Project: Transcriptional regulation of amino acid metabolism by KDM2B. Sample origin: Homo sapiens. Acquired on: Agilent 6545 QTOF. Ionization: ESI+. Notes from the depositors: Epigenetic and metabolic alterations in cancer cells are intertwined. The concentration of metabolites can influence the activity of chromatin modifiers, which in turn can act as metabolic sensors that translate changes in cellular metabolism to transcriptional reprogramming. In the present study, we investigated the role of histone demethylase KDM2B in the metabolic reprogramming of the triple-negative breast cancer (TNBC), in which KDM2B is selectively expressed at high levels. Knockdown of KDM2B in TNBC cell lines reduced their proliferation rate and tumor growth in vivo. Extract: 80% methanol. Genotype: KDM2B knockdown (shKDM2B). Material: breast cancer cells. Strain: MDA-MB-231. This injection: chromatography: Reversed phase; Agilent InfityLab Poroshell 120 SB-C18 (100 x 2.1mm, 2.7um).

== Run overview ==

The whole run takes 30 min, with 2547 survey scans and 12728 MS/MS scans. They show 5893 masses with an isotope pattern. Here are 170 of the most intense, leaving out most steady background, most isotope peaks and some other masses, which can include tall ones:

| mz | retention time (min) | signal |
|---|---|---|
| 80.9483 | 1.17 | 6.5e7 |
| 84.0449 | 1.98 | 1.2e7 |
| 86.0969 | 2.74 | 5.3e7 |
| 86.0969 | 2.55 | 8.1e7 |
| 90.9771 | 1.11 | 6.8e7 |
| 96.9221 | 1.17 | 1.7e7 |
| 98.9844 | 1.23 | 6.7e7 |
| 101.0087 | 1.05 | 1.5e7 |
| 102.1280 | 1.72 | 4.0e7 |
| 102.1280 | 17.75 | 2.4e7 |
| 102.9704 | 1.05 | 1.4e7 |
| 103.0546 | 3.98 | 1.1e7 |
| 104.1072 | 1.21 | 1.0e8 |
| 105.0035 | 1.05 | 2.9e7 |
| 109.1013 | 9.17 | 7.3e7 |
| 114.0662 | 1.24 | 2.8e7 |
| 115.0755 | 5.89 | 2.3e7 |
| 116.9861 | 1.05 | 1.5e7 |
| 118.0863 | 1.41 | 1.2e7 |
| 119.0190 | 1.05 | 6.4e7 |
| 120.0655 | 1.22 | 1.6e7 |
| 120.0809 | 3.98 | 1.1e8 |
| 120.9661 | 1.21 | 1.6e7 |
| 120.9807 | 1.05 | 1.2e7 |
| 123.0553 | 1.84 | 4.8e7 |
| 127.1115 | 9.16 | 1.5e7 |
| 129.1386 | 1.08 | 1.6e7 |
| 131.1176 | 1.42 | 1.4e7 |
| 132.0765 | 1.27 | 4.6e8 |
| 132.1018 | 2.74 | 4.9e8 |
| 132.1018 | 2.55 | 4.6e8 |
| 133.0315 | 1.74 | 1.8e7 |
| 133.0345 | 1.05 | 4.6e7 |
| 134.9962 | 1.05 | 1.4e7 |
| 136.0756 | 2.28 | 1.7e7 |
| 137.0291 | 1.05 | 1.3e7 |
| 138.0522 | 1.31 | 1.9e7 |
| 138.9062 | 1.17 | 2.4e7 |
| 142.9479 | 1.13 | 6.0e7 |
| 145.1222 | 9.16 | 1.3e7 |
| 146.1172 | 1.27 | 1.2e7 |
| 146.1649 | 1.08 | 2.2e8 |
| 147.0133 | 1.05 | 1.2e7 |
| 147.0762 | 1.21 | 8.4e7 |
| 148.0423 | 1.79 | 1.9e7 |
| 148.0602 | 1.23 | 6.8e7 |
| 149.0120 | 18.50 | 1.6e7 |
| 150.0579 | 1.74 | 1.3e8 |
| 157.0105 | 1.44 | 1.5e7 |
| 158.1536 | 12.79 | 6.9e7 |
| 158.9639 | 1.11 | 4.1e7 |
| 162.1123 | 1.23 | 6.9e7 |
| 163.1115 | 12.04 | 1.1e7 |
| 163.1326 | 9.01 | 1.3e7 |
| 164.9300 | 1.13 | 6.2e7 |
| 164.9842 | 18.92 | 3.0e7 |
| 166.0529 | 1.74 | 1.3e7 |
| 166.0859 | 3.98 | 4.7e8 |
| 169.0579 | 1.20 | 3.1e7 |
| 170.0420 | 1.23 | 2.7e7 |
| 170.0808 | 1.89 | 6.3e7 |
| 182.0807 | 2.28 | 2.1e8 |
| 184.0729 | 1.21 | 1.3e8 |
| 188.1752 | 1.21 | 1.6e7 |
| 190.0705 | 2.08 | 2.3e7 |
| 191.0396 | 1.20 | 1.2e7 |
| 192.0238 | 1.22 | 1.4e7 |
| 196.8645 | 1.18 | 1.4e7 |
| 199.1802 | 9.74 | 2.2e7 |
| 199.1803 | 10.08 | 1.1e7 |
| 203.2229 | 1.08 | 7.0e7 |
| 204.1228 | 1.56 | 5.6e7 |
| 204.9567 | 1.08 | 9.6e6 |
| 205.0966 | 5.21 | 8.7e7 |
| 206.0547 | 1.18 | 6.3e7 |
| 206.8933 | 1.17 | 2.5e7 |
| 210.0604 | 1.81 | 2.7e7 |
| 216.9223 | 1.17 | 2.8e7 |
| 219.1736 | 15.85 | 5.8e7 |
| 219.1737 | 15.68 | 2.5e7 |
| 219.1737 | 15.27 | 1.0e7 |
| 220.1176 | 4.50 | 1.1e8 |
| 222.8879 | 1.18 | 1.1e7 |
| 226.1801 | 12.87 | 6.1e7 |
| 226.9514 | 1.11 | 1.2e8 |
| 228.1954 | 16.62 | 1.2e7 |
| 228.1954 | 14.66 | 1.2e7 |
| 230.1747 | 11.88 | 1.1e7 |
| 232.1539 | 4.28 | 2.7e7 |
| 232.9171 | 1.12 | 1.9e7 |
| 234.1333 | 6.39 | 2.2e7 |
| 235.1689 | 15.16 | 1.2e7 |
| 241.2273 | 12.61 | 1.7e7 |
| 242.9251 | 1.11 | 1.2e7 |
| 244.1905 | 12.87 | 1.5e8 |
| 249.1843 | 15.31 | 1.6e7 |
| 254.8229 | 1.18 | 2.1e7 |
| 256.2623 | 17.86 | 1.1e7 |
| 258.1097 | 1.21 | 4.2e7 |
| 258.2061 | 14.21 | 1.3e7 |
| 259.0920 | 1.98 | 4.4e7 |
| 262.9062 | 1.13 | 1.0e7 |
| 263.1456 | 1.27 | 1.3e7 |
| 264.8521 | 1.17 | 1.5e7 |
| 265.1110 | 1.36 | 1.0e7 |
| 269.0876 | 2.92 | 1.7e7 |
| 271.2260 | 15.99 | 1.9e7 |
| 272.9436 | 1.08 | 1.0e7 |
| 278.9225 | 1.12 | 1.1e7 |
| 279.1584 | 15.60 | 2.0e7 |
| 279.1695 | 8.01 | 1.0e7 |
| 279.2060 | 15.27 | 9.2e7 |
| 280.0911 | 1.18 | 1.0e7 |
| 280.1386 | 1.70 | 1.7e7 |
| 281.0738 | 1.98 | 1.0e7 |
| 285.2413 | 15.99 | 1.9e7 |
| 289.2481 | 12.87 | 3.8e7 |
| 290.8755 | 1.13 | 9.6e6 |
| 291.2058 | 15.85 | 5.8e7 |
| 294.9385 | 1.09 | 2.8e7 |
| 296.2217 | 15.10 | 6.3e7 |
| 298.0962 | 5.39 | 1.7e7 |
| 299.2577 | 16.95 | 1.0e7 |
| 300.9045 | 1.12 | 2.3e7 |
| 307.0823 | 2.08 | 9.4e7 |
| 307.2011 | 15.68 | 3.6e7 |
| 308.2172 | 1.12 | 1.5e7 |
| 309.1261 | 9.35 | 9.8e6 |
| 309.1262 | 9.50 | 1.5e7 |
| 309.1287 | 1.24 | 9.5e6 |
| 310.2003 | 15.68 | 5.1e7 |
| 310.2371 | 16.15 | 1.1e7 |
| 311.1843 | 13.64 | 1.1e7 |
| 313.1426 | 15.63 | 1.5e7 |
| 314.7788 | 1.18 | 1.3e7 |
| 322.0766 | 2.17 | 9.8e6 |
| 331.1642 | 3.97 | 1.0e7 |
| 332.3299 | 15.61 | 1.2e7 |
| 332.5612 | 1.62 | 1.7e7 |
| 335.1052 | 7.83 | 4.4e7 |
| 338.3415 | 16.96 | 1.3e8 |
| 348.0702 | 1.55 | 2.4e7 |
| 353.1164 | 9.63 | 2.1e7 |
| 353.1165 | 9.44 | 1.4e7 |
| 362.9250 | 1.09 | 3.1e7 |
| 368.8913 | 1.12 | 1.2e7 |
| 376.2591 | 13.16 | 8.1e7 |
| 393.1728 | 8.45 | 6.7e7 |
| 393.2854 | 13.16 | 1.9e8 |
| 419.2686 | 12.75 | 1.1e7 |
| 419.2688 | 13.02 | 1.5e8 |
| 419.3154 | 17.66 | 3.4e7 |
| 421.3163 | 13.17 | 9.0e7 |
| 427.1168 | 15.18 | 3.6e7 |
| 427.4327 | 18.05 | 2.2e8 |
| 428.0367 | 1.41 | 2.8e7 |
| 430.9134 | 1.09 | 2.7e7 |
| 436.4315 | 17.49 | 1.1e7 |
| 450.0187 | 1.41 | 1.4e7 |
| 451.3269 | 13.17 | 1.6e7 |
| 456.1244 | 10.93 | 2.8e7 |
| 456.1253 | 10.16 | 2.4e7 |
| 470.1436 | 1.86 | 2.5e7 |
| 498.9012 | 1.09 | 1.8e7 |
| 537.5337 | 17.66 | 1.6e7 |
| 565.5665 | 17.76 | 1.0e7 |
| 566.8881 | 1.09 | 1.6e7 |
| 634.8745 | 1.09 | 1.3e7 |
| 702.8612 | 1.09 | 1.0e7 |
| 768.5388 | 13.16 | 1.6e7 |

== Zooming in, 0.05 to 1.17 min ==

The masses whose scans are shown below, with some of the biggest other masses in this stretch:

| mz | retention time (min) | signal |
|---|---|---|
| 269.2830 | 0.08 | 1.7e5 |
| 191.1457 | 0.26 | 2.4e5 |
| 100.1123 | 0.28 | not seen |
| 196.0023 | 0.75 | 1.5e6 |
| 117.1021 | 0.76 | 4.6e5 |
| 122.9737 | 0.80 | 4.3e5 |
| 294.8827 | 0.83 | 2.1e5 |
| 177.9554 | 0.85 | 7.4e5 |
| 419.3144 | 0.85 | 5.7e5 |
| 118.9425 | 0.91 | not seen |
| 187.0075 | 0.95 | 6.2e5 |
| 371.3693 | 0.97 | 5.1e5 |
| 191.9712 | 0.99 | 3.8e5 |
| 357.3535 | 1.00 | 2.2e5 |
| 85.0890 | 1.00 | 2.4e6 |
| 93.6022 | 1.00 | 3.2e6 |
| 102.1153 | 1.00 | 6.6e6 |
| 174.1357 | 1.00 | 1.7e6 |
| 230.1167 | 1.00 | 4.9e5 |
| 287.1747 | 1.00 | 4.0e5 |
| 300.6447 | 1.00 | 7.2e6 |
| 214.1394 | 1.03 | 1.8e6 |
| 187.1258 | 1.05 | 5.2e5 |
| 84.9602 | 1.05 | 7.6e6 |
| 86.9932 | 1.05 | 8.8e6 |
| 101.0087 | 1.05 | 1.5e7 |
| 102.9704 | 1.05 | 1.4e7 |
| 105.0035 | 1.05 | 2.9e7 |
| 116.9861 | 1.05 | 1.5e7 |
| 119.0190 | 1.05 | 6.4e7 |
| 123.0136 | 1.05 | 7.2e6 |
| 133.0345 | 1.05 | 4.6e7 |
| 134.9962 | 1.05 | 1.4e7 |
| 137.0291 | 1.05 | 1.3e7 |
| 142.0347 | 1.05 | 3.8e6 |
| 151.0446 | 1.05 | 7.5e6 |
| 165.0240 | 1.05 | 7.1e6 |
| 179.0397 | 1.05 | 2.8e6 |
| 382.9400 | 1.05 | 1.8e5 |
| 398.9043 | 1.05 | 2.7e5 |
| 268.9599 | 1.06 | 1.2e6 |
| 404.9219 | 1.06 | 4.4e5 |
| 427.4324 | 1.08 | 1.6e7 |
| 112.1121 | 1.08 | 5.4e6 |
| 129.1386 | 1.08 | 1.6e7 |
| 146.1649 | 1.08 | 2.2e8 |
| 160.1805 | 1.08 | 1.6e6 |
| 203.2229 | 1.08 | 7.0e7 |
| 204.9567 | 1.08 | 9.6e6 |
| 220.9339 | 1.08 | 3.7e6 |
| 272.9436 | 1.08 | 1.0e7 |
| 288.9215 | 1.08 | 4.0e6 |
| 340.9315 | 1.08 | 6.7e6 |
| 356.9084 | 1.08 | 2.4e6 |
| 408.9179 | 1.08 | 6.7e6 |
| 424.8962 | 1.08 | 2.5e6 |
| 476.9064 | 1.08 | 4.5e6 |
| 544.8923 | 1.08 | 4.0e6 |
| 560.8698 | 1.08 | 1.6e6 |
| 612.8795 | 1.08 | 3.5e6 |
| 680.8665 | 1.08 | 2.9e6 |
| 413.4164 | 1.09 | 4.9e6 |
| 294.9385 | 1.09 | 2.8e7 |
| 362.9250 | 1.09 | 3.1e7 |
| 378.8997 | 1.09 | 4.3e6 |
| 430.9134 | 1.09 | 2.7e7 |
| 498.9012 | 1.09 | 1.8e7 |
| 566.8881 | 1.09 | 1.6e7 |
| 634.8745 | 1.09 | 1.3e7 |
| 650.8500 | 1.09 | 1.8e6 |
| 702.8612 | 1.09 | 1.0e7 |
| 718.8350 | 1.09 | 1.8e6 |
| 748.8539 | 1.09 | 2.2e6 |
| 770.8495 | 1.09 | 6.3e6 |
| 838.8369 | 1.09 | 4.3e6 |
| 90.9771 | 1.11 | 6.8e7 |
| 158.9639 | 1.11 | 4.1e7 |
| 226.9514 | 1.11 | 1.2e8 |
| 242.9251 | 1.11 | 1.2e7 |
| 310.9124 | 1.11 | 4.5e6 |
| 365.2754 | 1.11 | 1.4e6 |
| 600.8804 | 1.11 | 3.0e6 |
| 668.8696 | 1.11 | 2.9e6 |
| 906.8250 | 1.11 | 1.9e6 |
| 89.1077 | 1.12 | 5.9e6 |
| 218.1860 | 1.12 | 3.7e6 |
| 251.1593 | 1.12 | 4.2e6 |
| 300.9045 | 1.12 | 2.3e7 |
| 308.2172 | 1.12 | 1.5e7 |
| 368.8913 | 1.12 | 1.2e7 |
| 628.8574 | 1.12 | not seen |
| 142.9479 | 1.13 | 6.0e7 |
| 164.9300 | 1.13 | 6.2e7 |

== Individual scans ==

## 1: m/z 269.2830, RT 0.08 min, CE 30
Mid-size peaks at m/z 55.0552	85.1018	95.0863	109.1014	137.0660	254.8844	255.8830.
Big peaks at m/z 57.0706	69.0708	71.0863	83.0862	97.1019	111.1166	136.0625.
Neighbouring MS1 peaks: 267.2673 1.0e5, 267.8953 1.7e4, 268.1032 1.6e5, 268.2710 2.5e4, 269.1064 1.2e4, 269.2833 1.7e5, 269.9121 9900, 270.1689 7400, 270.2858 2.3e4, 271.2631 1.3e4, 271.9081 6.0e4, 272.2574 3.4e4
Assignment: A weak lead: FOH 18:1, C18H36O, [M+H]+. Estimated probability 0.62.
Annotated peaks: 111.1166: C8H15+ | 109.1014: C8H13+ | 97.1019: C7H13+ | 95.0863: C7H11+ | 85.1018: C6H13+ | 83.0862: C6H11+ | 71.0863: C5H11+ | 69.0708: C5H9+ | 57.0706: C4H9+ | 55.0552: C4H7+

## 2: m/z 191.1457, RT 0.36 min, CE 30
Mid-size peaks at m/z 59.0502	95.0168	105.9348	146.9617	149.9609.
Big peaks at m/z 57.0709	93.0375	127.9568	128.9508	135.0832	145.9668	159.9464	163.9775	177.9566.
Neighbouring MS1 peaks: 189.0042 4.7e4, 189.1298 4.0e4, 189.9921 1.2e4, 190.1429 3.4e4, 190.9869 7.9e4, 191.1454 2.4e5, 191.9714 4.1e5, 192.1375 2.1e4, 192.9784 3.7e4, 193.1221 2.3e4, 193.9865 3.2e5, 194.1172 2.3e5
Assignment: Precursor loses C4H8 to 135.0832.

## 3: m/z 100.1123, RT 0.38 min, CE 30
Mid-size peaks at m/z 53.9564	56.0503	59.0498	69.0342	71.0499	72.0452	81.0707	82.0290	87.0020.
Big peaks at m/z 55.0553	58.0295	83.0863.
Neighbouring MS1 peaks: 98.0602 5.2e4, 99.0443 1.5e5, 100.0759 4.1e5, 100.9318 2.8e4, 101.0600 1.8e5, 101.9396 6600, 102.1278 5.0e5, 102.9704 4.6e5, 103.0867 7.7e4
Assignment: Precursor loses NH3 to 83.0863, C2H7N to 55.0553. Fragments with one fitting formula: 83.0863 C6H11+.

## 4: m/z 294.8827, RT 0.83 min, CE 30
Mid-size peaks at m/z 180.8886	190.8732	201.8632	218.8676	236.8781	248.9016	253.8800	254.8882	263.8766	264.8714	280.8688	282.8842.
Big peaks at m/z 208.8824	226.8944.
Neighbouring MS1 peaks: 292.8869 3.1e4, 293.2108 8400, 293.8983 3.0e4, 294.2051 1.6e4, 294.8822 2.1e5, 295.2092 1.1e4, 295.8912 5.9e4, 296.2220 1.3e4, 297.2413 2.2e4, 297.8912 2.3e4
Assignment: Reads as inorganic or metal-containing ion. Estimated probability 0.80.

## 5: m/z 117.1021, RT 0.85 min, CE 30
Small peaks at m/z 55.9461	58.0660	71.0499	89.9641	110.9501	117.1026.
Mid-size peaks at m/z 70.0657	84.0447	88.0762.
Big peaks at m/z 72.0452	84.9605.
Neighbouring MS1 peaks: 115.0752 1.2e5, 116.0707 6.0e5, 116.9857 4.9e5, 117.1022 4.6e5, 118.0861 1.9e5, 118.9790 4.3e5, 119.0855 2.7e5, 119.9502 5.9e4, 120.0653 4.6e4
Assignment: Ion C5H13N2O+, likely [M+H]+ of C5H12N2O; structure open. Estimated probability 0.90. The spectrum may be mixed.
Chance of each structure for C5H12N2O [M+H]+: 33% Tetramethylurea, CN(C)C(=O)N(C)C | 3% 3-amino-N,N-dimethylpropanamide, CN(C)C(=O)CCN | 64% not listed
Annotated peaks: 117.1026: C5H13N2O+ (precursor) | 88.0762: C4H10NO+ loss of CH3N | 72.0452: C3H6NO+ loss of C2H7N | 71.0499: C4H7O+ loss of CH6N2 | 70.0657: C4H8N+ loss of CH5NO | 58.0660: C3H8N+ loss of C2H5NO

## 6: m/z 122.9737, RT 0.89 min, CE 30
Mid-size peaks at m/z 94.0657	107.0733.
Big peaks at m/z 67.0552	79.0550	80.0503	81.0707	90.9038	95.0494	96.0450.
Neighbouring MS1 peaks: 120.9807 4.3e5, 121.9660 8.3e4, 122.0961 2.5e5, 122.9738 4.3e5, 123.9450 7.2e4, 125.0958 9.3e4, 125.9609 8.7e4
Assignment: Not annotated.

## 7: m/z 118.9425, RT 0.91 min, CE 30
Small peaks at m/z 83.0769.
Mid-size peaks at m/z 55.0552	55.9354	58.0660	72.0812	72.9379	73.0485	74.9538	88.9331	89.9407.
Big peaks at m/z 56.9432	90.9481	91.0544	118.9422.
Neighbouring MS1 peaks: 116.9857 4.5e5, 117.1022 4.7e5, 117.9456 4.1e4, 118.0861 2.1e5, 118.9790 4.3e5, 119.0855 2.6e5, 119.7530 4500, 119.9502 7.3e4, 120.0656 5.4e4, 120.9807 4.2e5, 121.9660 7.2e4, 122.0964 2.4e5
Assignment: Reads as iron adduct ion (FeCH3O3+). Estimated probability 0.97.

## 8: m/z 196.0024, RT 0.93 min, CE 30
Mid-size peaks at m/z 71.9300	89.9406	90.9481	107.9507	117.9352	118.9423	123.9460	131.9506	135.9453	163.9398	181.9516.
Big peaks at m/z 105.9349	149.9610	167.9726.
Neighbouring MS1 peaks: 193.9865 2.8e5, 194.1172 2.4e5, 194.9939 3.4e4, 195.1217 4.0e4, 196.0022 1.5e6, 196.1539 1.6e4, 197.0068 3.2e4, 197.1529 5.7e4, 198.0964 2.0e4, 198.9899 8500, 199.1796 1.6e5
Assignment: Reads as inorganic or metal-containing ion. Estimated probability 0.80.

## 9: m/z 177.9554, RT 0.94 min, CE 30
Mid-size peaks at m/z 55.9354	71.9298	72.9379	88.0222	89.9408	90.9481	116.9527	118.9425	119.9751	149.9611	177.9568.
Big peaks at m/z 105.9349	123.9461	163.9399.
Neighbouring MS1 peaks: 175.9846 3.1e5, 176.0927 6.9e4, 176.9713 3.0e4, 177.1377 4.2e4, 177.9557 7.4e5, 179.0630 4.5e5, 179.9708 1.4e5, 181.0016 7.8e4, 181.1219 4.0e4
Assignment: Reads as inorganic or metal-containing ion. Estimated probability 0.80.

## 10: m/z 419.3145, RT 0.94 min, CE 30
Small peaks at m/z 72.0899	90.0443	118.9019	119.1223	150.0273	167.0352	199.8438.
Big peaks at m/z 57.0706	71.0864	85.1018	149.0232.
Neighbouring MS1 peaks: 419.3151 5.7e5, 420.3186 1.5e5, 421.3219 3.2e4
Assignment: Fragments with one fitting formula: 85.1018 C6H13+, 57.0706 C4H9+.

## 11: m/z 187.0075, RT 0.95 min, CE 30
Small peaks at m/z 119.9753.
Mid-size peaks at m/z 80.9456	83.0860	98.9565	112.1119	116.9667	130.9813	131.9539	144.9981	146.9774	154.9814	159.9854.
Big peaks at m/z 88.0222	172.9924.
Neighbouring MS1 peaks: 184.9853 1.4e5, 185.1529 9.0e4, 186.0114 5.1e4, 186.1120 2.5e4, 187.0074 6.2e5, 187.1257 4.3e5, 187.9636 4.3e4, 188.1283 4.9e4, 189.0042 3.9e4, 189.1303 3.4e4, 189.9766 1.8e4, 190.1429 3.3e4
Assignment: Precursor loses CH4O to 154.9814, C2H2O to 144.9981.

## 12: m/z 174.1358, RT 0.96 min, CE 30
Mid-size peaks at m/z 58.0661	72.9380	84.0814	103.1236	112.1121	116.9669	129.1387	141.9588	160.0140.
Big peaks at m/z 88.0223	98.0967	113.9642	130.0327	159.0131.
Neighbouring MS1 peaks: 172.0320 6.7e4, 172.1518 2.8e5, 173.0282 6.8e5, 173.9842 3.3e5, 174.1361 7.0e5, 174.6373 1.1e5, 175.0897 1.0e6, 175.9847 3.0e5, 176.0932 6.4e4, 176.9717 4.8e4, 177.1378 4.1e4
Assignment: Reads as multiply charged ion. Another ion of the same compound would help confirm this. Estimated probability 0.90.

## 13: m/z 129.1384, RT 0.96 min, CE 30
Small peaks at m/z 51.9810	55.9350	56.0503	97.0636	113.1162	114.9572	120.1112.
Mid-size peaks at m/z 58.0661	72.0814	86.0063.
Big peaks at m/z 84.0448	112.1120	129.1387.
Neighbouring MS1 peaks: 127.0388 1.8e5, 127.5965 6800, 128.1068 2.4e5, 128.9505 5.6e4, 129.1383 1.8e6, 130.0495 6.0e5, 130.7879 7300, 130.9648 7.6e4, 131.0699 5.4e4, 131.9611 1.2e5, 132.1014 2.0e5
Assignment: The ion is C7H17N2+. Possibly formed in the source. Estimated probability 1.00.
Annotated peaks: 129.1387: C7H17N2+ (precursor) | 112.1120: C7H14N+ loss of NH3 | 72.0814: C4H10N+ loss of C3H7N | 58.0661: C3H8N+ loss of C4H9N

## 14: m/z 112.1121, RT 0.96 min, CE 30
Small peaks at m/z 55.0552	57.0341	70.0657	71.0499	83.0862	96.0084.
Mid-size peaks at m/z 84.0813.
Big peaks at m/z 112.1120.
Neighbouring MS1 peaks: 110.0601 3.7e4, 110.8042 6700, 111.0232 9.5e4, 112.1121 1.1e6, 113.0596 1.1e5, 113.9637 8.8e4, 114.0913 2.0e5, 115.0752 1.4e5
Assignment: Appears at about the same time as scan 13, whose fragments include this mass, so it may be a piece broken off in the ion source. From this scan alone: The ion is C7H14N+. Possibly formed in the source. Estimated probability 1.00.
Annotated peaks: 112.1120: C7H14N+ (precursor) | 84.0813: C5H10N+ loss of C2H4 | 83.0862: C6H11+ loss of CH3N | 70.0657: C4H8N+ loss of C3H6 | 55.0552: C4H7+ loss of C3H7N

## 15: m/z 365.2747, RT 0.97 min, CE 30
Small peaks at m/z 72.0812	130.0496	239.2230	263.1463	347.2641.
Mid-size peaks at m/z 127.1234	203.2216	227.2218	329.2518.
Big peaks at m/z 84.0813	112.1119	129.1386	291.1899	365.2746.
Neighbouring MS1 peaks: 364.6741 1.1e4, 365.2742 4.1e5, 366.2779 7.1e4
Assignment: Ion C16H37N4O5+, likely [M+H]+ of C16H36N4O5; structure open. Estimated probability 0.99. Class: Organooxygen compounds.
Annotated peaks: 365.2746: C16H37N4O5+ (precursor) | 130.0496: C5H8NO3+ | 129.1386: C7H17N2+ | 127.1234: C7H15N2+ | 112.1119: C7H14N+ | 84.0813: C5H10N+

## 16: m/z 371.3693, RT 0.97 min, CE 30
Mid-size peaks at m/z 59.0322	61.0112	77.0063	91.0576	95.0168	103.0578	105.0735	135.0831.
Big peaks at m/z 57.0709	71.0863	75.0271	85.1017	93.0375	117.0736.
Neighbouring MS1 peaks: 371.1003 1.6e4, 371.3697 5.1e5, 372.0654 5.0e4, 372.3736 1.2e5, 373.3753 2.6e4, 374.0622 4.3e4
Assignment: Fragments with one fitting formula: 85.1017 C6H13+, 71.0863 C5H11+.

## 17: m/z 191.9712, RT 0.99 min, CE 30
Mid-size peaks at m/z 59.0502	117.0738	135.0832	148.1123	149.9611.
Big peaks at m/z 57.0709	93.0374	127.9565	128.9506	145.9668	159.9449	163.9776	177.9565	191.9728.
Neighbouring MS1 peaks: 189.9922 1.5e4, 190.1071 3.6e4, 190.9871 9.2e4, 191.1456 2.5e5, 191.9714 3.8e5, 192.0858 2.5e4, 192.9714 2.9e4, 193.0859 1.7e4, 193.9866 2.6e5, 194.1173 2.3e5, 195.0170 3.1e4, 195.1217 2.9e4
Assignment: Reads as inorganic or metal-containing ion. Estimated probability 0.80.

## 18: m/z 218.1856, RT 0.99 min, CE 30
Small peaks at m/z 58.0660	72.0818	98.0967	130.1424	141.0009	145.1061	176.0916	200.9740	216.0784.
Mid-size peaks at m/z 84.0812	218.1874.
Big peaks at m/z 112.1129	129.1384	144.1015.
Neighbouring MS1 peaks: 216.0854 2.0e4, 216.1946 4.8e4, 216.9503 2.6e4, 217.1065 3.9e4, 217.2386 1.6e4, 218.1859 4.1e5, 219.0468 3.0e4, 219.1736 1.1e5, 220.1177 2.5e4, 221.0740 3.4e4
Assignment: Ion C10H24N3O2+, likely [M+H]+ of C10H23N3O2; structure open. Estimated probability 1.00.
Chance of each structure for C10H23N3O2 [M+H]+: 44% Spermic acid 1, NCCCNCCCCNCCC(=O)O | 56% not listed
Annotated peaks: 218.1874: C10H24N3O2+ (precursor) | 144.1015: C7H14NO2+ loss of C3H10N2 | 129.1384: C7H17N2+ loss of C3H7NO2 | 112.1129: C7H14N+ | 84.0812: C5H10N+

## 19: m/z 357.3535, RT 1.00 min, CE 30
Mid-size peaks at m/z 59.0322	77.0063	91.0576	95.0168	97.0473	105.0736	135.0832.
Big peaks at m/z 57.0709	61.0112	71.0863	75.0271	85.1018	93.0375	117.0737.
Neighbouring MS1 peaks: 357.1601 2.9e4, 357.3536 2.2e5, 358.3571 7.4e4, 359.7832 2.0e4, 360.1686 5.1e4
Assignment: Fragments with one fitting formula: 85.1018 C6H13+.

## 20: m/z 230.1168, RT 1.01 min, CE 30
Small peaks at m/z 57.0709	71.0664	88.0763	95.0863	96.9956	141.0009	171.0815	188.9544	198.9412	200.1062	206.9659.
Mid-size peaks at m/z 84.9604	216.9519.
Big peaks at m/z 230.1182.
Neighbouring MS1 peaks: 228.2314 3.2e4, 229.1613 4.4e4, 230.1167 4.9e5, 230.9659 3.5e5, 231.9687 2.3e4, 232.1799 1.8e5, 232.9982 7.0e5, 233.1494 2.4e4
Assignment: Fragments with one fitting formula: 95.0863 C7H11+, 88.0763 C4H10NO+.

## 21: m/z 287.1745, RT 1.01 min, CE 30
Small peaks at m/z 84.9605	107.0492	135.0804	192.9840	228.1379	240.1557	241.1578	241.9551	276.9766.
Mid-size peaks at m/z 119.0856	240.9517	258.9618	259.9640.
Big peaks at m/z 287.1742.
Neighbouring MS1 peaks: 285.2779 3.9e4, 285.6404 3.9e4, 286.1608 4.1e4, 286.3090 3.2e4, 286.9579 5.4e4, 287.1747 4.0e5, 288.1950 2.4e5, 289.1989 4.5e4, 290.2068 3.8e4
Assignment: Fragments with one fitting formula: 119.0856 C9H11+, 107.0492 C7H7O+.

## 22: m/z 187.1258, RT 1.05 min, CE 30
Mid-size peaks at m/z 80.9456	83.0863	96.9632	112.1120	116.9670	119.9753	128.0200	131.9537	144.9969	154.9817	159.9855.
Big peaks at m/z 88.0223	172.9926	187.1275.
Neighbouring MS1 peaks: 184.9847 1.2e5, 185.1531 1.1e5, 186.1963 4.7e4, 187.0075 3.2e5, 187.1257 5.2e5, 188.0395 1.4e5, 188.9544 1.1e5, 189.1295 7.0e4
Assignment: Ion C9H19N2S+, likely [M+H]+ of C9H18N2S; structure open. Much of the strong signal is not assigned to this ion.

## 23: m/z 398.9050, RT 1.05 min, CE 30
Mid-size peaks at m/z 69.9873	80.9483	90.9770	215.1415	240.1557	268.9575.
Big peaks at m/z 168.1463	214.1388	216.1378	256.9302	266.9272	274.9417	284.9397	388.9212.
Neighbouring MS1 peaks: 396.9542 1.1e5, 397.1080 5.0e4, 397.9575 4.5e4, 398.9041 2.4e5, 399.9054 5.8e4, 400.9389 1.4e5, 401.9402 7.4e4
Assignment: Reads as inorganic or metal-containing ion. Estimated probability 0.80.

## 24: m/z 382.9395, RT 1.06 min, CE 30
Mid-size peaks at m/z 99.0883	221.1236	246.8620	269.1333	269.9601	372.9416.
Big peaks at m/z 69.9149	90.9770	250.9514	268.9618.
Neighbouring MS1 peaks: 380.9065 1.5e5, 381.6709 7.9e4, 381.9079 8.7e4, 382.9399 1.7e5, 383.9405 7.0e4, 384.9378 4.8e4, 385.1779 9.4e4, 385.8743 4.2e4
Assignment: Reads as inorganic or metal-containing ion. Estimated probability 0.80.

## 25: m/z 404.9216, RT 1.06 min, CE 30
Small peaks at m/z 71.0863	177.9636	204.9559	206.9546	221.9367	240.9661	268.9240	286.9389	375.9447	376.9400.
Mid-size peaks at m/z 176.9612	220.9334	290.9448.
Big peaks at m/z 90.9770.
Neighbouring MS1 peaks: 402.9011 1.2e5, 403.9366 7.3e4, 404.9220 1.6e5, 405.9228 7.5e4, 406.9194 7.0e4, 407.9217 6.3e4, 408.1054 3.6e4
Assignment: Reads as inorganic or metal-containing ion. Estimated probability 0.80.

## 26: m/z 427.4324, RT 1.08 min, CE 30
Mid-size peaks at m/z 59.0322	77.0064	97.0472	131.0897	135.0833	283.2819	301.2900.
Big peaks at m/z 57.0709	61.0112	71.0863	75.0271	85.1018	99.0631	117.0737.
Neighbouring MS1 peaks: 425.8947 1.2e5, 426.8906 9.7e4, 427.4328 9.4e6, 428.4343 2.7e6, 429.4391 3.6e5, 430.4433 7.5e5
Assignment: Fragments with one fitting formula: 85.1018 C6H13+.

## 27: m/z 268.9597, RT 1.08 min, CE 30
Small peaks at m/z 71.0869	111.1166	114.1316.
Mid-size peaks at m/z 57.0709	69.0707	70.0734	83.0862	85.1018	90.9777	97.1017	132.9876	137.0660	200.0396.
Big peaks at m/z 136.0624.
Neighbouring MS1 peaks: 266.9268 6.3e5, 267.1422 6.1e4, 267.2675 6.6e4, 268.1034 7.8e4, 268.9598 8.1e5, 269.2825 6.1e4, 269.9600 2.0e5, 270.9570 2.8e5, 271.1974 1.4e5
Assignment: No annotation.

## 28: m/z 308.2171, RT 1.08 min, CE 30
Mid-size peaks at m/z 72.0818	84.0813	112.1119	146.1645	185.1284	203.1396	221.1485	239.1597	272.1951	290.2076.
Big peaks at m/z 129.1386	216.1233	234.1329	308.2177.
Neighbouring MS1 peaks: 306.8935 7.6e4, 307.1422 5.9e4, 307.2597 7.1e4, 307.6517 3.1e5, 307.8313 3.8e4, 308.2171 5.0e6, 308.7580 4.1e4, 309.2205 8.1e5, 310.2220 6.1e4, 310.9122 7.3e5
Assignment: Ion C13H30N3O5+, likely [M+H]+ of C13H29N3O5; structure open. Estimated probability 0.95. Class: Organooxygen compounds.
Annotated peaks: 308.2177: C13H30N3O5+ (precursor) | 290.2076: C13H28N3O4+ loss of H2O | 216.1233: C10H18NO4+ | 203.1396: C9H19N2O3+ | 129.1386: C7H17N2+ | 112.1119: C7H14N+ | 84.0813: C5H10N+ | 72.0818: C4H10N+

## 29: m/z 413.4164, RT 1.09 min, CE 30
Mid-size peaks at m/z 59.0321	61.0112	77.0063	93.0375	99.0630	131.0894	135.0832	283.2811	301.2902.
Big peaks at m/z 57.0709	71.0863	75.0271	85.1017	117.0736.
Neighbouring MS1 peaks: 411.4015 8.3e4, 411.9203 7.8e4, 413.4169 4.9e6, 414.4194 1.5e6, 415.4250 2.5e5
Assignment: Fragments with one fitting formula: 85.1017 C6H13+, 71.0863 C5H11+.

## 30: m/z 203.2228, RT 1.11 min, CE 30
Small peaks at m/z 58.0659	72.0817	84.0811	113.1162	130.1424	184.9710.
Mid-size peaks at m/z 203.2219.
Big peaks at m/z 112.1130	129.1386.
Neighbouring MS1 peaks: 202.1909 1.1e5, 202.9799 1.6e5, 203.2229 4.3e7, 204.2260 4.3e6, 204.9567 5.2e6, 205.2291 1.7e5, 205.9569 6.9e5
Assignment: Spermine, C10H26N4, [M+H]+, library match (level 2). SMILES NCCCNCCCCNCCCN Stereochemistry is not determined. Class: Organic nitrogen compounds / Organonitrogen compounds.
Annotated peaks: 203.2219: C10H27N4+ (precursor) | 129.1386: C7H17N2+ (piece *CCCCNCCCN) | 84.0811: C5H10N+ | 72.0817: C4H10N+ | 58.0659: C3H8N+

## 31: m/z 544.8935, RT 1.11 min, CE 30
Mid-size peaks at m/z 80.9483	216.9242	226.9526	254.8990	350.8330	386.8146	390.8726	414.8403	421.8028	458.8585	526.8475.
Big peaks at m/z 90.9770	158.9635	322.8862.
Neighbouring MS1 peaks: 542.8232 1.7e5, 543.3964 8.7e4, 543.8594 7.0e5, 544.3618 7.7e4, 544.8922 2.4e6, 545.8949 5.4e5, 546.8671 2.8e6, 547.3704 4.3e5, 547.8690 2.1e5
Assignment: Reads as inorganic or metal-containing ion. Estimated probability 0.80.

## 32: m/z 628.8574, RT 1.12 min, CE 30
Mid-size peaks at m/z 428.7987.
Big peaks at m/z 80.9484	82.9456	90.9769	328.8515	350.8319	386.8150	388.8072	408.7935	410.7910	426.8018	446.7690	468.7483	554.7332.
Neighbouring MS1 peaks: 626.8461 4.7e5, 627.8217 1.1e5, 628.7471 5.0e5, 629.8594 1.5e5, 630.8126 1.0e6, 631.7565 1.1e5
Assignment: Reads as inorganic or metal-containing ion. Estimated probability 0.80.

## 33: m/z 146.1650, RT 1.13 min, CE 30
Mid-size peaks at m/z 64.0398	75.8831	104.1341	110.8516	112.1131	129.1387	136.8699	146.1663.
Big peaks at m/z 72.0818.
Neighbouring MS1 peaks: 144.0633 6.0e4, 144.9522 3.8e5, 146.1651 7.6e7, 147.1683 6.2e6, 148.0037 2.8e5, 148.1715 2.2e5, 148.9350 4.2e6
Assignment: Likely spermidine, NCCCCNCCCN (C7H19N3, [M+H]+). Estimated probability 0.88. Class: Organonitrogen compounds.
Chance of each structure for C7H19N3 [M+H]+: 88% spermidine, NCCCCNCCCN | 12% not listed
Annotated peaks: 146.1663: C7H20N3+ (precursor) | 129.1387: C7H17N2+ loss of NH3 | 72.0818: C4H10N+ (piece *CCCCN)

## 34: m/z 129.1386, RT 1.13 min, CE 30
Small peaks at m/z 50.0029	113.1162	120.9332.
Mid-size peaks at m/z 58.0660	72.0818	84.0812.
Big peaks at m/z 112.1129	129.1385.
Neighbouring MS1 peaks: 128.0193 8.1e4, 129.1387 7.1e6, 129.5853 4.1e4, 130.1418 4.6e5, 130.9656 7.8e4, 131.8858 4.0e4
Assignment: Elutes with scan 30, which has this ion among its fragments, so it may be a piece broken off in the ion source. From this scan alone: The ion is C7H17N2+. Estimated probability 1.00. Class: Organonitrogen compounds. Possibly formed in the source.
Annotated peaks: 129.1385: C7H17N2+ (precursor) | 112.1129: C7H14N+ loss of NH3 | 84.0812: C5H10N+ loss of C2H7N | 72.0818: C4H10N+ loss of C3H7N | 58.0660: C3H8N+ loss of C4H9N

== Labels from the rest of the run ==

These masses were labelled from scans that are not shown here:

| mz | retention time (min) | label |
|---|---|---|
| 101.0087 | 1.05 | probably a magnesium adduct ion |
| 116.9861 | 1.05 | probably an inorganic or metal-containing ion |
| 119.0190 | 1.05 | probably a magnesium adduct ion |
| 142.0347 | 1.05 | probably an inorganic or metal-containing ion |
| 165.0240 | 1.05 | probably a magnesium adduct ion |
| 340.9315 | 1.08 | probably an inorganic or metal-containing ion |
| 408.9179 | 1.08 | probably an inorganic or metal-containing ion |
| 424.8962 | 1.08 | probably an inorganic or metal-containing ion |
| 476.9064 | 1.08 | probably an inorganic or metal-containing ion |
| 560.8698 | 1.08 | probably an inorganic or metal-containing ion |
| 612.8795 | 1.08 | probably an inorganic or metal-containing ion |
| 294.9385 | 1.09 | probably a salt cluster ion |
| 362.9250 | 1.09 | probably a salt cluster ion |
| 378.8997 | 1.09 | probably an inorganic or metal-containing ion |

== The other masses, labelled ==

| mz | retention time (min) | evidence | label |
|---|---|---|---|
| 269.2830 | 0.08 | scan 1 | tentatively FOH 18:1, C18H36O [M+H]+ |
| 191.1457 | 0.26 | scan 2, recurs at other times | no label (perhaps background, or a peak's tail) |
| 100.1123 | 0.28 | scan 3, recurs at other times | no label (perhaps background, or a peak's tail) |
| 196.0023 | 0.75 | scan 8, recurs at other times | probably an inorganic or metal-containing ion (perhaps background, or a peak's tail) |
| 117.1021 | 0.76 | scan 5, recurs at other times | probably C5H12N2O [M+H]+ (the spectrum may be mixed) (perhaps background, or a peak's tail) |
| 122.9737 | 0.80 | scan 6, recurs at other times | no label (perhaps background, or a peak's tail) |
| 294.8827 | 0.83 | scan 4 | probably an inorganic or metal-containing ion |
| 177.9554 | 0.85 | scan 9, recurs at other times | probably an inorganic or metal-containing ion (perhaps background, or a peak's tail) |
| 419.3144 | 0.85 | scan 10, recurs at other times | no label (perhaps background, or a peak's tail) |
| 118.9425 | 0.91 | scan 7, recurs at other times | probably an iron adduct ion (not in the survey scan, so doubtful) (perhaps background, or a peak's tail) |
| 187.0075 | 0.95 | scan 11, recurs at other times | no label (perhaps background, or a peak's tail) |
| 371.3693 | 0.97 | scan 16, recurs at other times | no label (perhaps background, or a peak's tail) |
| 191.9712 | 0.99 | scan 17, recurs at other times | probably an inorganic or metal-containing ion (perhaps background, or a peak's tail) |
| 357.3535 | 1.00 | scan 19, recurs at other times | no label (perhaps background, or a peak's tail) |
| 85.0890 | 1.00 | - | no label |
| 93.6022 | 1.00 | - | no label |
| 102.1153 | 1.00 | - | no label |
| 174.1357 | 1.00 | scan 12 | probably a multiply charged ion |
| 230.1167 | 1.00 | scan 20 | no label |
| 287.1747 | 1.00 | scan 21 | no label |
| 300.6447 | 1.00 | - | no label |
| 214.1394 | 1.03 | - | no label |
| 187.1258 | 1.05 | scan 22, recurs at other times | probably C9H18N2S [M+H]+ (the spectrum may be mixed) (perhaps background, or a peak's tail) |
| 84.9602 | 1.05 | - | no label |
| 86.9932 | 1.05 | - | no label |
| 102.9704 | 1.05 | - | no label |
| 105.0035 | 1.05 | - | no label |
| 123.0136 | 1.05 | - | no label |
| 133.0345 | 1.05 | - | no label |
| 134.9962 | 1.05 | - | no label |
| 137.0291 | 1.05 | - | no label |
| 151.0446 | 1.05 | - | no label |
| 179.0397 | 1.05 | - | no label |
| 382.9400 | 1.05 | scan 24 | probably an inorganic or metal-containing ion |
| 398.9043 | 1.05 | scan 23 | probably an inorganic or metal-containing ion |
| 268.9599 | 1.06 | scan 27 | no label |
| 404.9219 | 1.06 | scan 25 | probably an inorganic or metal-containing ion |
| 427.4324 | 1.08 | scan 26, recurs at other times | no label (perhaps background, or a peak's tail) |
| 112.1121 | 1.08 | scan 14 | C7H14N+ |
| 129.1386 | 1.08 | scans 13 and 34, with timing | probably [M+H-NH3]+ of the molecule that gives 146.1649 (likely spermidine) |
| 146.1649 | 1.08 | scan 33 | likely spermidine, C7H19N3 [M+H]+ |
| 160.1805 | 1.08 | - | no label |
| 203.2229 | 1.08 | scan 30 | putatively Spermine, C10H26N4 [M+H]+ |
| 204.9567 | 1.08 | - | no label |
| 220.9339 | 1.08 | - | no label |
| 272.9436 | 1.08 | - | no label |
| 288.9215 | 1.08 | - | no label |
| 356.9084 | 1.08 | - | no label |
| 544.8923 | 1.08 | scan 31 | probably an inorganic or metal-containing ion |
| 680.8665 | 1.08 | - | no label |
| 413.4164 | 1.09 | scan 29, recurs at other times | no label (perhaps background, or a peak's tail) |
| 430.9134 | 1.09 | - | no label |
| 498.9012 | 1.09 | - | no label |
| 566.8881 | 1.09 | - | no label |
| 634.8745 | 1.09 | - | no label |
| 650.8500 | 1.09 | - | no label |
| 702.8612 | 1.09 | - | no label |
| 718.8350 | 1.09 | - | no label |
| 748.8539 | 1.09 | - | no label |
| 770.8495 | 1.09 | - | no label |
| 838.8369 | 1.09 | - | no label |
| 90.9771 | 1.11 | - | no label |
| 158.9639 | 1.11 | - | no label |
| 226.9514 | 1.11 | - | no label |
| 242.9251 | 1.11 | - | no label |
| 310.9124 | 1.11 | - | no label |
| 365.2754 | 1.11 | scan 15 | probably C16H36N4O5 [M+H]+ |
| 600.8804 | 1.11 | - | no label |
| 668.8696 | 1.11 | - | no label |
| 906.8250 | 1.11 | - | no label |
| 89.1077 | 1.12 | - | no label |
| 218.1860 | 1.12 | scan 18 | probably C10H23N3O2 [M+H]+ |
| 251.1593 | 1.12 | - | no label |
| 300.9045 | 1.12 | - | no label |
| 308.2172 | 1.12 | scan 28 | probably C13H29N3O5 [M+H]+ |
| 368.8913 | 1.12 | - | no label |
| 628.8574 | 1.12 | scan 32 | probably an inorganic or metal-containing ion (not in the survey scan, so doubtful) |
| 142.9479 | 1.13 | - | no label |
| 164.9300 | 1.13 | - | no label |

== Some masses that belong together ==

- At 1.08 min, 2 masses probably come from one molecule, likely spermidine (C7H19N3): 146.1649 [M+H]+ and 129.1386 [M+H-NH3]+.